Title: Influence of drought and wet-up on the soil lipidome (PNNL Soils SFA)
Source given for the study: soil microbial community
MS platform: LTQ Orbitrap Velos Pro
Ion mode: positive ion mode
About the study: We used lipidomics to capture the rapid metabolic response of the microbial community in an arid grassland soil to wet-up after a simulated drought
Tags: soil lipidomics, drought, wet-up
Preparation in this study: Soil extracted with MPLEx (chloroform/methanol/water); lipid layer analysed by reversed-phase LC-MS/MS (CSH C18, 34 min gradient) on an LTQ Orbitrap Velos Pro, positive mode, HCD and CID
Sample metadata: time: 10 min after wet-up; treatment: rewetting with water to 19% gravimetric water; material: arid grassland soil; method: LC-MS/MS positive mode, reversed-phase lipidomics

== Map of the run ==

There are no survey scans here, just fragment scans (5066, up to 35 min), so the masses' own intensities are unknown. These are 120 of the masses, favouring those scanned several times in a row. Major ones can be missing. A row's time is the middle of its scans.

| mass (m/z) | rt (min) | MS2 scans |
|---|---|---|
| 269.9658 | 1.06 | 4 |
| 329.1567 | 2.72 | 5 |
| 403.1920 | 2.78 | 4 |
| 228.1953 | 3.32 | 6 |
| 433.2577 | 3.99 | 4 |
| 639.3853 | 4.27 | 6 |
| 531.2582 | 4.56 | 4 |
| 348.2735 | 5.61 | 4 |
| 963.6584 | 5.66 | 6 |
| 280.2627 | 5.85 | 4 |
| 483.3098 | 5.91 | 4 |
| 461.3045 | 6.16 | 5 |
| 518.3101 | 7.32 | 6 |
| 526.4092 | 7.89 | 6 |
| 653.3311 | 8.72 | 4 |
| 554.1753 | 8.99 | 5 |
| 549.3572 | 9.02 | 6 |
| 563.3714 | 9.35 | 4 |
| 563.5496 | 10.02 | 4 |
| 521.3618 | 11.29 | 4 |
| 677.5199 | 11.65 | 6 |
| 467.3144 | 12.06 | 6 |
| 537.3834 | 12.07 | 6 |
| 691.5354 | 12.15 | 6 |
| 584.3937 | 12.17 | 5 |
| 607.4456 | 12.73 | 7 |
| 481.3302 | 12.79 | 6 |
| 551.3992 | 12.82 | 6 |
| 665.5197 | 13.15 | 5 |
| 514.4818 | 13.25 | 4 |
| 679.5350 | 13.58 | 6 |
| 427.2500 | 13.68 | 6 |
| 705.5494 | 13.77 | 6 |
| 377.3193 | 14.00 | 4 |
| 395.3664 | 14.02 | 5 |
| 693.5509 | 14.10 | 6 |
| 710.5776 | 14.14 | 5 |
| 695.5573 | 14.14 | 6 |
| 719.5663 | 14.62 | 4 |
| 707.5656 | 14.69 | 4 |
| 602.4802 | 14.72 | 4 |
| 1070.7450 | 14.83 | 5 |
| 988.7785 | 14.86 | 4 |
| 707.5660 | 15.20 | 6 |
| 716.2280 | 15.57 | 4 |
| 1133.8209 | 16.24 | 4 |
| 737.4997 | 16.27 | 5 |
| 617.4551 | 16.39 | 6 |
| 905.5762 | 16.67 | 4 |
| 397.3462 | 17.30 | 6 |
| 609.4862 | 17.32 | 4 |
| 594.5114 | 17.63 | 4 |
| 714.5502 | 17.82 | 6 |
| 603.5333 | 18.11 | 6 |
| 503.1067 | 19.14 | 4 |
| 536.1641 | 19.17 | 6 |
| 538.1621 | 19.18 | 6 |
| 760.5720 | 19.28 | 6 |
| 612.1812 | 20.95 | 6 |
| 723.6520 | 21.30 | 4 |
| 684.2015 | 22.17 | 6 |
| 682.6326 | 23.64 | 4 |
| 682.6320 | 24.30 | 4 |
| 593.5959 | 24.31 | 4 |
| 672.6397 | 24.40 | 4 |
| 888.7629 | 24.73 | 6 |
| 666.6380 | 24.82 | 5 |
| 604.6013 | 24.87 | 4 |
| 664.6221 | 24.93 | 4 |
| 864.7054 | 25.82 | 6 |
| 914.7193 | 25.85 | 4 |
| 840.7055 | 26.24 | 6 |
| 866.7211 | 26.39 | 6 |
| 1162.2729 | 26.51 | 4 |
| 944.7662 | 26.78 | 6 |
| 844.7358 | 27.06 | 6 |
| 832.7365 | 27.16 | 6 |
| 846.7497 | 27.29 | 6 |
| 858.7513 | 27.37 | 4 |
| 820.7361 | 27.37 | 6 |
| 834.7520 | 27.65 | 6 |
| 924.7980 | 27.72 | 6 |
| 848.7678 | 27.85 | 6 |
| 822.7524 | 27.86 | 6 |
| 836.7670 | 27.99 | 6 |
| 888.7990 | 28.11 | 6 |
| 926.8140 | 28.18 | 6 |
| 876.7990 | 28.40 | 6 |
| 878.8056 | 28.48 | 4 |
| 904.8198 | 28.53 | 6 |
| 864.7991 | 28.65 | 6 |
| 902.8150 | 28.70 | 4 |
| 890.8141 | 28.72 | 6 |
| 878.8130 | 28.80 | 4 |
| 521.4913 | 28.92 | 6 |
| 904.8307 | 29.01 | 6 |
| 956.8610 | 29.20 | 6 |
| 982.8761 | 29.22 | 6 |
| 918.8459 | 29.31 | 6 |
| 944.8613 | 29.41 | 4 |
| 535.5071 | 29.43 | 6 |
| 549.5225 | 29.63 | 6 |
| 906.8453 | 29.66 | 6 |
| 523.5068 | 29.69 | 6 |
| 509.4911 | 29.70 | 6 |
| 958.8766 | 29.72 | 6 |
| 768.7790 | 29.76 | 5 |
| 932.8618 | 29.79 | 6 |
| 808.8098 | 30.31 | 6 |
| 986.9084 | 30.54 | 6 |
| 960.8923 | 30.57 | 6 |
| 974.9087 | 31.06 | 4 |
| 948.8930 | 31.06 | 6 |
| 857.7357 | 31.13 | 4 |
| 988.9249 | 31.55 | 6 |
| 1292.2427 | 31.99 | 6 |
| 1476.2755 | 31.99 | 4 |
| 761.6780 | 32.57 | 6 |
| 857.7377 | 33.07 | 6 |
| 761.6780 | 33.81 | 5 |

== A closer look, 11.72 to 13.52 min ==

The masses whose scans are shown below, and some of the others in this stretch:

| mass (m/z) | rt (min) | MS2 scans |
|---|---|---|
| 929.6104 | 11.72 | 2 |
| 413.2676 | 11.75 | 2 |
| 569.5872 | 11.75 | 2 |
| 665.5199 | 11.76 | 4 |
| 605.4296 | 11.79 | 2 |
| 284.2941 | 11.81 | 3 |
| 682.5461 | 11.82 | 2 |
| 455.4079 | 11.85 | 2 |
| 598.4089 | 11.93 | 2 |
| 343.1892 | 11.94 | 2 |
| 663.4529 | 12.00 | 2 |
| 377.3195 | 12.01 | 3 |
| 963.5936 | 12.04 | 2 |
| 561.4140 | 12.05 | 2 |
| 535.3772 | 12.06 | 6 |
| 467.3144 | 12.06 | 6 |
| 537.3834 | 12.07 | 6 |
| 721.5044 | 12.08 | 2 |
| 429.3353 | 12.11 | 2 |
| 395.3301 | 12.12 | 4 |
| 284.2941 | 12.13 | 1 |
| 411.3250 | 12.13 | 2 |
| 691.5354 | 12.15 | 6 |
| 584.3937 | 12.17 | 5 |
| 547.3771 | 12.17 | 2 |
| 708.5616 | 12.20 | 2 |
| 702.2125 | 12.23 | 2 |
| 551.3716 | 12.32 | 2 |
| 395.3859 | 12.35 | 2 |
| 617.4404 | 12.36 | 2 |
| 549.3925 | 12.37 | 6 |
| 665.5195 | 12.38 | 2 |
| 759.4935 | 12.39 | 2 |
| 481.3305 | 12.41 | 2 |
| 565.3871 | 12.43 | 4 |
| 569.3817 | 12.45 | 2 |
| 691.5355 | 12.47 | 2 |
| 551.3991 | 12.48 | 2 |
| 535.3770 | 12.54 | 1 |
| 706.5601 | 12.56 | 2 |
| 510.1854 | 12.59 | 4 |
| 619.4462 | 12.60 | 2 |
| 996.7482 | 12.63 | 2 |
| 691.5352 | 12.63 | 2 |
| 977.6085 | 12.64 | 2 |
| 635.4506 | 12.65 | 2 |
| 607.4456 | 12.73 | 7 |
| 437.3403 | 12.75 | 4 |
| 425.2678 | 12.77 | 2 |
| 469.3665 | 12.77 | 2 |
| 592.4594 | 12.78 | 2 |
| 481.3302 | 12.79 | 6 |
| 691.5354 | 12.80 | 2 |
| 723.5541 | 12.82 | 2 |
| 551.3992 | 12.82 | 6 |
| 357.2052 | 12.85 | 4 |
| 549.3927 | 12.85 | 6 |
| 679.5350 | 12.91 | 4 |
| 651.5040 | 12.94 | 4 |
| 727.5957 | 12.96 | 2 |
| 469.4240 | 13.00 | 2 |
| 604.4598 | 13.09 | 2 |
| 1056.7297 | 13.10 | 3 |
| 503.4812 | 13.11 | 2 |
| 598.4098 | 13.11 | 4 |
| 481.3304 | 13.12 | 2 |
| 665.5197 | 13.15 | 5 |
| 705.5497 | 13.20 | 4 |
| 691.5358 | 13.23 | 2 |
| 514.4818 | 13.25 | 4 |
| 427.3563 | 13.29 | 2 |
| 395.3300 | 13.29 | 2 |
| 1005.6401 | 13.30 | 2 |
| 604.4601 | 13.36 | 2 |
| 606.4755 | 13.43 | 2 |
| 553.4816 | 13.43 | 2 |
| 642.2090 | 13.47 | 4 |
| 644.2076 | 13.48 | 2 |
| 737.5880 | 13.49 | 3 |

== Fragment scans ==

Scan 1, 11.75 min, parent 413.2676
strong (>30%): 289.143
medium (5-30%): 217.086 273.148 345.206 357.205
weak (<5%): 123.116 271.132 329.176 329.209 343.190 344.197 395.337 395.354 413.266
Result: Ion formula C26H37O4+; adduct and structure open.
Peak assignments: 217.086 = C13H13O3+ | 273.148 = C17H21O3+ | 289.143 = C17H21O4+ | 329.209 = C21H29O3+ | 345.206 = C21H29O4+ | 357.205 = C22H29O4+ | 413.266 = C26H37O4+ precursor

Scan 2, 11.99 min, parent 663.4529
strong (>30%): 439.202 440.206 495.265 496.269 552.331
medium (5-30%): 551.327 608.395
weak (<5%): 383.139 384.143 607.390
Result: Ion formula C42H64O4P+; adduct and structure open.

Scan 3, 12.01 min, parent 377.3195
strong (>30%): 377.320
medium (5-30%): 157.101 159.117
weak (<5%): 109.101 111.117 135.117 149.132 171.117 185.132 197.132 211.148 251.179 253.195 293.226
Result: Tentative composition C28H41+.
Peak assignments: 109.101 = C8H13+ | 111.117 = C8H15+ | 135.117 = C10H15+ | 149.132 = C11H17+ | 157.101 = C12H13+ | 159.117 = C12H15+ | 171.117 = C13H15+ | 185.132 = C14H17+ | 197.132 = C15H17+ | 211.148 = C16H19+ | 251.179 = C19H23+ | 253.195 = C19H25+ | 293.226 = C22H29+ | 377.320 = C28H41+ precursor

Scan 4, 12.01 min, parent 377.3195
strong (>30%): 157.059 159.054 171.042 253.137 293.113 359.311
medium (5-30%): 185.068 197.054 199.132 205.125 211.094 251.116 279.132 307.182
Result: Tentative composition C28H41+. This scan alone may not settle the call. Some main peaks are unassigned, so the spectrum may be mixed.

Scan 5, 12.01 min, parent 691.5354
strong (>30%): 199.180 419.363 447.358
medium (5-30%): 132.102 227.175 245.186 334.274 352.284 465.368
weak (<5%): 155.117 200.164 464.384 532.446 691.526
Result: Tentative composition C39H71N4O6+.
Peak assignments: 132.102 = C6H14NO2+ | 199.180 = C11H23N2O+ | 200.164 = C11H22NO2+ | 227.175 = C12H23N2O2+ | 245.186 = C12H25N2O3+ | 334.274 = C21H36NO2+ | 352.284 = C21H38NO3+ | 419.363 = C26H47N2O2+ | 447.358 = C27H47N2O3+ | 465.368 = C27H49N2O4+

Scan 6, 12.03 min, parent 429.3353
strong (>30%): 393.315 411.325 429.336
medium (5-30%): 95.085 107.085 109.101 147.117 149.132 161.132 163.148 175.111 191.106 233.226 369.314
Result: Likely formula C28H44O3 ([M+H]+, ion C28H45O3+).
Peak assignments: 95.085 = C7H11+ | 107.085 = C8H11+ | 109.101 = C8H13+ | 147.117 = C11H15+ | 149.132 = C11H17+ | 161.132 = C12H17+ | 163.148 = C12H19+ | 175.111 = C12H15O+ | 191.106 = C12H15O2+ | 233.226 = C17H29+ | 369.314 = C26H41O+ | 393.315 = C28H41O+ | 411.325 = C28H43O2+ | 429.336 = C28H45O3+ precursor
Possible structures for C28H44O3 [M+H]+ (probability): 0.18 Ergosterol peroxide, CC(C)C(C)C=CC(C)C1CCC2C1(C)CCC1C23C=CC2(CC(O)CCC12C)OO3 | 0.07 CC1=CCCC2(C)C(CCC2C(C)C=CC(C)C(C)C)C(=O)CC2OC(CC1)CC2=O | 0.03 CC(C)C(C)C=CC(C)C1CCC2C(=CC3OOCC4=C3CC(O)CC4)CCCC21C | 0.72 not listed

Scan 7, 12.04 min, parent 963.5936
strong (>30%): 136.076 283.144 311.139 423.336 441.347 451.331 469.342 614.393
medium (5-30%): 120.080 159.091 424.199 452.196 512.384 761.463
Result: By mass alone: 159.091 C10H11N2+, 136.076 C8H10NO+, 120.080 C8H10N+.

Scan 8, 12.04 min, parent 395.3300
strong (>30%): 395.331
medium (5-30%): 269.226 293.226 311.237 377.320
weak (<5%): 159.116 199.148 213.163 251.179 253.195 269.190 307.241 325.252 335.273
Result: Ion formula C28H43O+; adduct and structure open. Class: Steroids and steroid derivatives.
Peak assignments: 159.116 = C12H15+ | 199.148 = C15H19+ | 213.163 = C16H21+ | 251.179 = C19H23+ | 253.195 = C19H25+ | 269.190 = C19H25O+ | 269.226 = C20H29+ | 293.226 = C22H29+ | 307.241 = C23H31+ | 311.237 = C22H31O+ | 325.252 = C23H33O+ | 335.273 = C25H35+ | 377.320 = C28H41+ | 395.331 = C28H43O+ precursor

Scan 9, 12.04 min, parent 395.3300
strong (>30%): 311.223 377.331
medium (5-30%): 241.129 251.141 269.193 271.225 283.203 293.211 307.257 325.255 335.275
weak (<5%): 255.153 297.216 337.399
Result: Ion formula C28H43O+; adduct and structure open. This scan alone may not settle the call. Some main peaks are unassigned, so the spectrum may be mixed.

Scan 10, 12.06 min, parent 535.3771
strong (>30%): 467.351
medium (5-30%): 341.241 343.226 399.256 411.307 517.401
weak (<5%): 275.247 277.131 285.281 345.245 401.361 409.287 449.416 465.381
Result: Tentative composition C35H51O4+. Class: Prenol lipids. This scan alone may not settle the call.
Peak assignments: 343.226 = C22H31O3+ | 467.351 = C31H47O3+

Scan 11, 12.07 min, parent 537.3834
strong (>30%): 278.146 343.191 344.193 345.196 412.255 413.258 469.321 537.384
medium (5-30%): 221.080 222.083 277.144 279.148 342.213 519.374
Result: Tentative composition C35H51O4+. The selected precursor is its M+2 isotope peak.

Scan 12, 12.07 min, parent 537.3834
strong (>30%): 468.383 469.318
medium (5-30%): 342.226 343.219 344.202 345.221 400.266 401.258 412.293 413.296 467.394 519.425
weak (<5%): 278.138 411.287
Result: Tentative composition C35H51O4+. The selected precursor is its M+2 isotope peak.

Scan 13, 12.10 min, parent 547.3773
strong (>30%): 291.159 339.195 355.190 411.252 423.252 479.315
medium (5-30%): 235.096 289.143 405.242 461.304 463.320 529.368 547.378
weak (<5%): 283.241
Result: Tentative composition C36H51O4+. Another ion of the same compound would help confirm this.
Peak assignments: 235.096 = C13H15O4+ | 283.241 = C21H31+ | 289.143 = C17H21O4+ | 291.159 = C17H23O4+ | 339.195 = C22H27O3+ | 355.190 = C22H27O4+ | 405.242 = C27H33O3+ | 411.252 = C26H35O4+ | 423.252 = C27H35O4+ | 461.304 = C31H41O3+ | 463.320 = C31H43O3+ | 479.315 = C31H43O4+ | 529.368 = C36H49O3+ | 547.378 = C36H51O4+ precursor

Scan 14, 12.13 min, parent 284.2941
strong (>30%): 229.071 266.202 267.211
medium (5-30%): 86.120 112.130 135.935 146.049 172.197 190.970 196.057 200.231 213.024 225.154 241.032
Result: Tentative composition C18H38NO+. Some main peaks are unassigned, so the spectrum may be mixed.

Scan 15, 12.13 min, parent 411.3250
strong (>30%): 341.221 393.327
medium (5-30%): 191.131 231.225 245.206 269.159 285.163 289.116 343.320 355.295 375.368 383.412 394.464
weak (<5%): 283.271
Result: Ion formula C28H43O2+; adduct and structure open. Another ion of the same compound would help confirm this. Some main peaks are unassigned, so the spectrum may be mixed.

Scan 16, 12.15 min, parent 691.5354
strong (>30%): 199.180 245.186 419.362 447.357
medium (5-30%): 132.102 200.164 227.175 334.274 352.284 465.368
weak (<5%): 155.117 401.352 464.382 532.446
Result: Tentative composition C39H71N4O6+.
Peak assignments: 132.102 = C6H14NO2+ | 199.180 = C11H23N2O+ | 200.164 = C11H22NO2+ | 227.175 = C12H23N2O2+ | 245.186 = C12H25N2O3+ | 334.274 = C21H36NO2+ | 352.284 = C21H38NO3+ | 419.362 = C26H47N2O2+ | 447.357 = C27H47N2O3+ | 465.368 = C27H49N2O4+

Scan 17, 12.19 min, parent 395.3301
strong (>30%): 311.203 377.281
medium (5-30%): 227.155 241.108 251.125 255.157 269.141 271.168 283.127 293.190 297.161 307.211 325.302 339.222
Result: Ion formula C28H43O+; adduct and structure open. This scan alone may not settle the call. Some main peaks are unassigned, so the spectrum may be mixed.

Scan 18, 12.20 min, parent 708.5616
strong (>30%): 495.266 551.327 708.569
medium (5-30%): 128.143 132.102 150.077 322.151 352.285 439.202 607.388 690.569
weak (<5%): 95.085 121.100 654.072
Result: By mass alone: 150.077 C6H8N5+, 132.102 C6H14NO2+, 128.143 C8H18N+.

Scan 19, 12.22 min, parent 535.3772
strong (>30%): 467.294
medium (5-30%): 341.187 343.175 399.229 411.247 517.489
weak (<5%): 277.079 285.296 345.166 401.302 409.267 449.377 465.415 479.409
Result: Tentative composition C35H51O4+. This scan alone may not settle the call. Some main peaks are unassigned, so the spectrum may be mixed.

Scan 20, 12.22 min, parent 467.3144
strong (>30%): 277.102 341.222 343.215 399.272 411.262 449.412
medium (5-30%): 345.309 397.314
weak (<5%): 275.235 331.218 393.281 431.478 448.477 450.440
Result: Tentative composition C30H43O4+. This scan alone may not settle the call. Some main peaks are unassigned, so the spectrum may be mixed.

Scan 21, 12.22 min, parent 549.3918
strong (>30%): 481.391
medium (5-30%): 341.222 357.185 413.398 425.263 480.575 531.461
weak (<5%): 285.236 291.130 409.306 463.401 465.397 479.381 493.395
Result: Tentative composition C36H53O4+. This scan alone may not settle the call. Some main peaks are unassigned, so the spectrum may be mixed.

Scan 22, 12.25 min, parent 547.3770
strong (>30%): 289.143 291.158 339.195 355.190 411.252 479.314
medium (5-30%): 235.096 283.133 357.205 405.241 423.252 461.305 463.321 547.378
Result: Tentative composition C36H51O4+. Another ion of the same compound would help confirm this.
Peak assignments: 235.096 = C13H15O4+ | 283.133 = C18H19O3+ | 289.143 = C17H21O4+ | 291.158 = C17H23O4+ | 339.195 = C22H27O3+ | 355.190 = C22H27O4+ | 357.205 = C22H29O4+ | 405.241 = C27H33O3+ | 411.252 = C26H35O4+ | 423.252 = C27H35O4+ | 461.305 = C31H41O3+ | 463.321 = C31H43O3+ | 479.314 = C31H43O4+ | 547.378 = C36H51O4+ precursor

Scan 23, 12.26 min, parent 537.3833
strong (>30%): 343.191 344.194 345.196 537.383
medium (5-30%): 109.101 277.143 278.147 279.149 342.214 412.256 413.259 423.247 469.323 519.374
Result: Tentative composition C35H51O4+. The selected precursor is its M+2 isotope peak.

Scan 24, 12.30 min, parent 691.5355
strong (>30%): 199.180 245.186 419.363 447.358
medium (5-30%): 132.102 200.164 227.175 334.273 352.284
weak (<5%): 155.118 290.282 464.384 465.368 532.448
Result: Tentative composition C39H71N4O6+.
Peak assignments: 132.102 = C6H14NO2+ | 199.180 = C11H23N2O+ | 200.164 = C11H22NO2+ | 227.175 = C12H23N2O2+ | 245.186 = C12H25N2O3+ | 334.273 = C21H36NO2+ | 352.284 = C21H38NO3+ | 419.363 = C26H47N2O2+ | 447.358 = C27H47N2O3+ | 465.368 = C27H49N2O4+

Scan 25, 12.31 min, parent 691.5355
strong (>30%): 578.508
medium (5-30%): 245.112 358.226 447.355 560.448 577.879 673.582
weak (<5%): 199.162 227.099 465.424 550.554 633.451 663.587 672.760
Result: Reads as inorganic or metal-containing ion. This scan alone may not settle the call.

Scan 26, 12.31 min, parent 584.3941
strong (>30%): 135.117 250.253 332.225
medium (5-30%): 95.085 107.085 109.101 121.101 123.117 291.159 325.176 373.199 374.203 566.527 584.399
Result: By mass alone: 135.117 C10H15+, 123.117 C9H15+, 121.101 C9H13+, 109.101 C8H13+, 107.085 C8H11+, 95.085 C7H11+.

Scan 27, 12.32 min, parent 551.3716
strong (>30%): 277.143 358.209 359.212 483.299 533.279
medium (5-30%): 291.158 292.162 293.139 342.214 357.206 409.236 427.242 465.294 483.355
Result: Unknown.

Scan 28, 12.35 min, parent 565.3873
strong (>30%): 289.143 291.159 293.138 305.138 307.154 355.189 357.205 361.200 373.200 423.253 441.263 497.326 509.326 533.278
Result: Losses from the precursor: C4H8 to 509.326, C5H8 to 497.326.

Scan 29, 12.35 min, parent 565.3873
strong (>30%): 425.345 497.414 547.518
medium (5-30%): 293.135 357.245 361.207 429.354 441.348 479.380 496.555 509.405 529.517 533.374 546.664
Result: Tentative composition C36H53O5+. This scan alone may not settle the call. Some main peaks are unassigned, so the spectrum may be mixed.

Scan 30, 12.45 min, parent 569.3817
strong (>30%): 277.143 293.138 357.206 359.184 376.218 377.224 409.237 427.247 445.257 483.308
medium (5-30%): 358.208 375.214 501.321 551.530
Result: Likely formula C35H52O6 ([M+H]+, ion C35H53O6+).
Peak assignments: 277.143 = C16H21O4+ | 293.138 = C16H21O5+ | 357.206 = C22H29O4+ | 359.184 = C21H27O5+ | 375.214 = C22H31O5+ | 409.237 = C26H33O4+ | 427.247 = C26H35O5+ | 445.257 = C26H37O6+ | 483.308 = C30H43O5+ | 501.321 = C30H45O6+

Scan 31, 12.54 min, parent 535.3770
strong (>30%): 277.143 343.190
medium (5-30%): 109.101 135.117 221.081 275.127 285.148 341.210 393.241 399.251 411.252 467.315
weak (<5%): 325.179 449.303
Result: Tentative composition C35H51O4+. Class: Prenol lipids.
Peak assignments: 109.101 = C8H13+ | 135.117 = C10H15+ | 221.081 = C12H13O4+ | 275.127 = C16H19O4+ | 277.143 = C16H21O4+ | 285.148 = C18H21O3+ | 341.210 = C22H29O3+ | 343.190 = C21H27O4+ | 393.241 = C26H33O3+ | 399.251 = C25H35O4+ | 411.252 = C26H35O4+ | 449.303 = C30H41O3+ | 467.315 = C30H43O4+

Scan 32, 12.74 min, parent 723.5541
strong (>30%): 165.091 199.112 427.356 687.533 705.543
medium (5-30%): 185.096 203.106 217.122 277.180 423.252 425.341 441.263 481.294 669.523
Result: Likely formula C46H74O6 ([M+H]+, ion C46H75O6+).
Peak assignments: 165.091 = C10H13O2+ | 185.096 = C13H13O+ | 199.112 = C14H15O+ | 203.106 = C13H15O2+ | 217.122 = C14H17O2+ | 277.180 = C17H25O3+ | 423.252 = C27H35O4+ | 425.341 = C29H45O2+ | 427.356 = C29H47O2+ | 441.263 = C27H37O5+ | 481.294 = C30H41O5+ | 669.523 = C46H69O3+ | 687.533 = C46H71O4+ | 705.543 = C46H73O5+

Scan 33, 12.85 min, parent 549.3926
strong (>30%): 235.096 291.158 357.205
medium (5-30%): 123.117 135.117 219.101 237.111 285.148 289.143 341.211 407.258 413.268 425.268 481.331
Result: Tentative composition C36H53O4+. Class: Prenol lipids.
Peak assignments: 123.117 = C9H15+ | 135.117 = C10H15+ | 219.101 = C13H15O3+ | 235.096 = C13H15O4+ | 237.111 = C13H17O4+ | 285.148 = C18H21O3+ | 289.143 = C17H21O4+ | 291.158 = C17H23O4+ | 341.211 = C22H29O3+ | 357.205 = C22H29O4+ | 407.258 = C27H35O3+ | 413.268 = C26H37O4+ | 425.268 = C27H37O4+ | 481.331 = C31H45O4+

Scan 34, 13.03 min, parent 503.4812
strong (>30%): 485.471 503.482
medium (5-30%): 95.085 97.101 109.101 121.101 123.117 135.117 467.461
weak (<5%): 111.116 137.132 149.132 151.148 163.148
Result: Ion formula C34H63O2+; adduct and structure open. Class: Fatty Acyls.
Peak assignments: 95.085 = C7H11+ | 97.101 = C7H13+ | 109.101 = C8H13+ | 111.116 = C8H15+ | 121.101 = C9H13+ | 123.117 = C9H15+ | 135.117 = C10H15+ | 137.132 = C10H17+ | 149.132 = C11H17+ | 151.148 = C11H19+ | 163.148 = C12H19+ | 467.461 = C34H59+ | 485.471 = C34H61O+ | 503.482 = C34H63O2+ precursor

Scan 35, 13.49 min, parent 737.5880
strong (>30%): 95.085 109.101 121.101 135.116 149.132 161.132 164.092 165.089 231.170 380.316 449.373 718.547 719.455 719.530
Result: By mass alone: 161.132 C12H17+, 149.132 C11H17+, 135.116 C10H15+, 121.101 C9H13+, 109.101 C8H13+, 95.085 C7H11+.

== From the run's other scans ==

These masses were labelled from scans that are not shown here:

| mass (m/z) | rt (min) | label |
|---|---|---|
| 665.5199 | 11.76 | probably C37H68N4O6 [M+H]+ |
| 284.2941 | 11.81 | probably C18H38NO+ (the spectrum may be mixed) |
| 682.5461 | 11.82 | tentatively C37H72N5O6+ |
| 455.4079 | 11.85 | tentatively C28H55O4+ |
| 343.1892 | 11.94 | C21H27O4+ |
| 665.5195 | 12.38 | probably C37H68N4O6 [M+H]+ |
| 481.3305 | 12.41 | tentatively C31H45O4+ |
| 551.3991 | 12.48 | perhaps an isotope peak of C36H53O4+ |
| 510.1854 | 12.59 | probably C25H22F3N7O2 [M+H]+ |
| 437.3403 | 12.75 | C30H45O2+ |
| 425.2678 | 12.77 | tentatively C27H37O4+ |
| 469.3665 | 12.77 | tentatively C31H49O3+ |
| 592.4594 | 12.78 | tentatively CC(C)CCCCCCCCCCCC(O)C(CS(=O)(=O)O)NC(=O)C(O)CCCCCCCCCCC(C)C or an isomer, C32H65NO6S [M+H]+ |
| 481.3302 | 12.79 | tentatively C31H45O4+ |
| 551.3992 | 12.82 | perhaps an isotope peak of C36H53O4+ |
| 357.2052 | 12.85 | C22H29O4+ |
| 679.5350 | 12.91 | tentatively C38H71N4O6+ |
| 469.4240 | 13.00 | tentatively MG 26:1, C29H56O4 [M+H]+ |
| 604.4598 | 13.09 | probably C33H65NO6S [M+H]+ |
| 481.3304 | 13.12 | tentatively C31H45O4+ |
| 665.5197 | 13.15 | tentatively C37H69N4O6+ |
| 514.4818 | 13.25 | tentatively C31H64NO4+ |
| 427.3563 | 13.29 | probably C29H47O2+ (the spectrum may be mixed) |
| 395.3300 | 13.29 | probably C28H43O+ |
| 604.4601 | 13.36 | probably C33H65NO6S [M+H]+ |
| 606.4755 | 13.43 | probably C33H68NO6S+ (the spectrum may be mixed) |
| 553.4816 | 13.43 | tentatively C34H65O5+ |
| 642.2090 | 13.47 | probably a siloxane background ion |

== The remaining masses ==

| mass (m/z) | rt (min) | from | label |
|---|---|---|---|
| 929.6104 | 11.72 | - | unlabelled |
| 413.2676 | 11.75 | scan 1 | C26H37O4+ |
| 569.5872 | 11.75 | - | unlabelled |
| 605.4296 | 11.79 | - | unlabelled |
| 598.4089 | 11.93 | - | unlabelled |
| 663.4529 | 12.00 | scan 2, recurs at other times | probably C42H64O4P+ (perhaps background, or a peak's tail) |
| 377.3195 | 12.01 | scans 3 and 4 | tentatively C28H41+ |
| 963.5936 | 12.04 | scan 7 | unlabelled |
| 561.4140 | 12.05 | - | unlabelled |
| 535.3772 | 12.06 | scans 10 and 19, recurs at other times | tentatively C35H51O4+ (perhaps background, or a peak's tail) |
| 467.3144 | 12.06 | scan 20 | tentatively C30H43O4+ (the spectrum may be mixed) |
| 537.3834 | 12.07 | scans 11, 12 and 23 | perhaps an isotope peak of C35H51O4+ |
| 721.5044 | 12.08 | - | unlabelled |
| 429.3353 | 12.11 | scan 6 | probably C28H44O3 [M+H]+ |
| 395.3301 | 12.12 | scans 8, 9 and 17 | C28H43O+ |
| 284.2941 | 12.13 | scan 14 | tentatively C18H38NO+ (the spectrum may be mixed) |
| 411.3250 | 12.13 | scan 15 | probably C28H43O2+ (the spectrum may be mixed) |
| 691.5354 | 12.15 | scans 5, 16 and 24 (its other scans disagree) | tentatively C39H71N4O6+ |
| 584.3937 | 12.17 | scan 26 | unlabelled |
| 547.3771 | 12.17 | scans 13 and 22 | tentatively C36H51O4+ |
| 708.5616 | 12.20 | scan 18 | unlabelled |
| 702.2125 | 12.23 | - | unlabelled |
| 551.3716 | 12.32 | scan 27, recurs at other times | unlabelled (perhaps background, or a peak's tail) |
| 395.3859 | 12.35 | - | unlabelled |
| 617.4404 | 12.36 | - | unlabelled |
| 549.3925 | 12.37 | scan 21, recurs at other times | tentatively C36H53O4+ (the spectrum may be mixed) (perhaps background, or a peak's tail) |
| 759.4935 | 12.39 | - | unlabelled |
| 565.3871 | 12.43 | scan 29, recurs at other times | tentatively C36H53O5+ (the spectrum may be mixed) (perhaps background, or a peak's tail) |
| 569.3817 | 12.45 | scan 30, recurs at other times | probably C35H52O6 [M+H]+ (perhaps background, or a peak's tail) |
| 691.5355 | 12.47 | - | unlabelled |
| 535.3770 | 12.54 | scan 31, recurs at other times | tentatively C35H51O4+ (perhaps background, or a peak's tail) |
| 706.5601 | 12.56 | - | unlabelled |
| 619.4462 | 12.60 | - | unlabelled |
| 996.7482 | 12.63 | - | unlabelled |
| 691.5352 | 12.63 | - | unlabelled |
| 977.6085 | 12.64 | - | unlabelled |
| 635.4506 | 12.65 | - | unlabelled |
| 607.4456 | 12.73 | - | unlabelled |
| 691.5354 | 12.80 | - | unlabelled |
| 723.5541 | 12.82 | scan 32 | probably C46H74O6 [M+H]+ |
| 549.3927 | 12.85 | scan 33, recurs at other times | tentatively C36H53O4+ (perhaps background, or a peak's tail) |
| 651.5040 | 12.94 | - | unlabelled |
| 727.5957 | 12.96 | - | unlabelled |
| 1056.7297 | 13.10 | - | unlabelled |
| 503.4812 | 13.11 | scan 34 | C34H63O2+ |
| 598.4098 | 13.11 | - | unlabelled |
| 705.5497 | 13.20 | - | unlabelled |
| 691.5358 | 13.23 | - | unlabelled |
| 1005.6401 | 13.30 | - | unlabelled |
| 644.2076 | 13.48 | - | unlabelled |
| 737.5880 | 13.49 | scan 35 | unlabelled |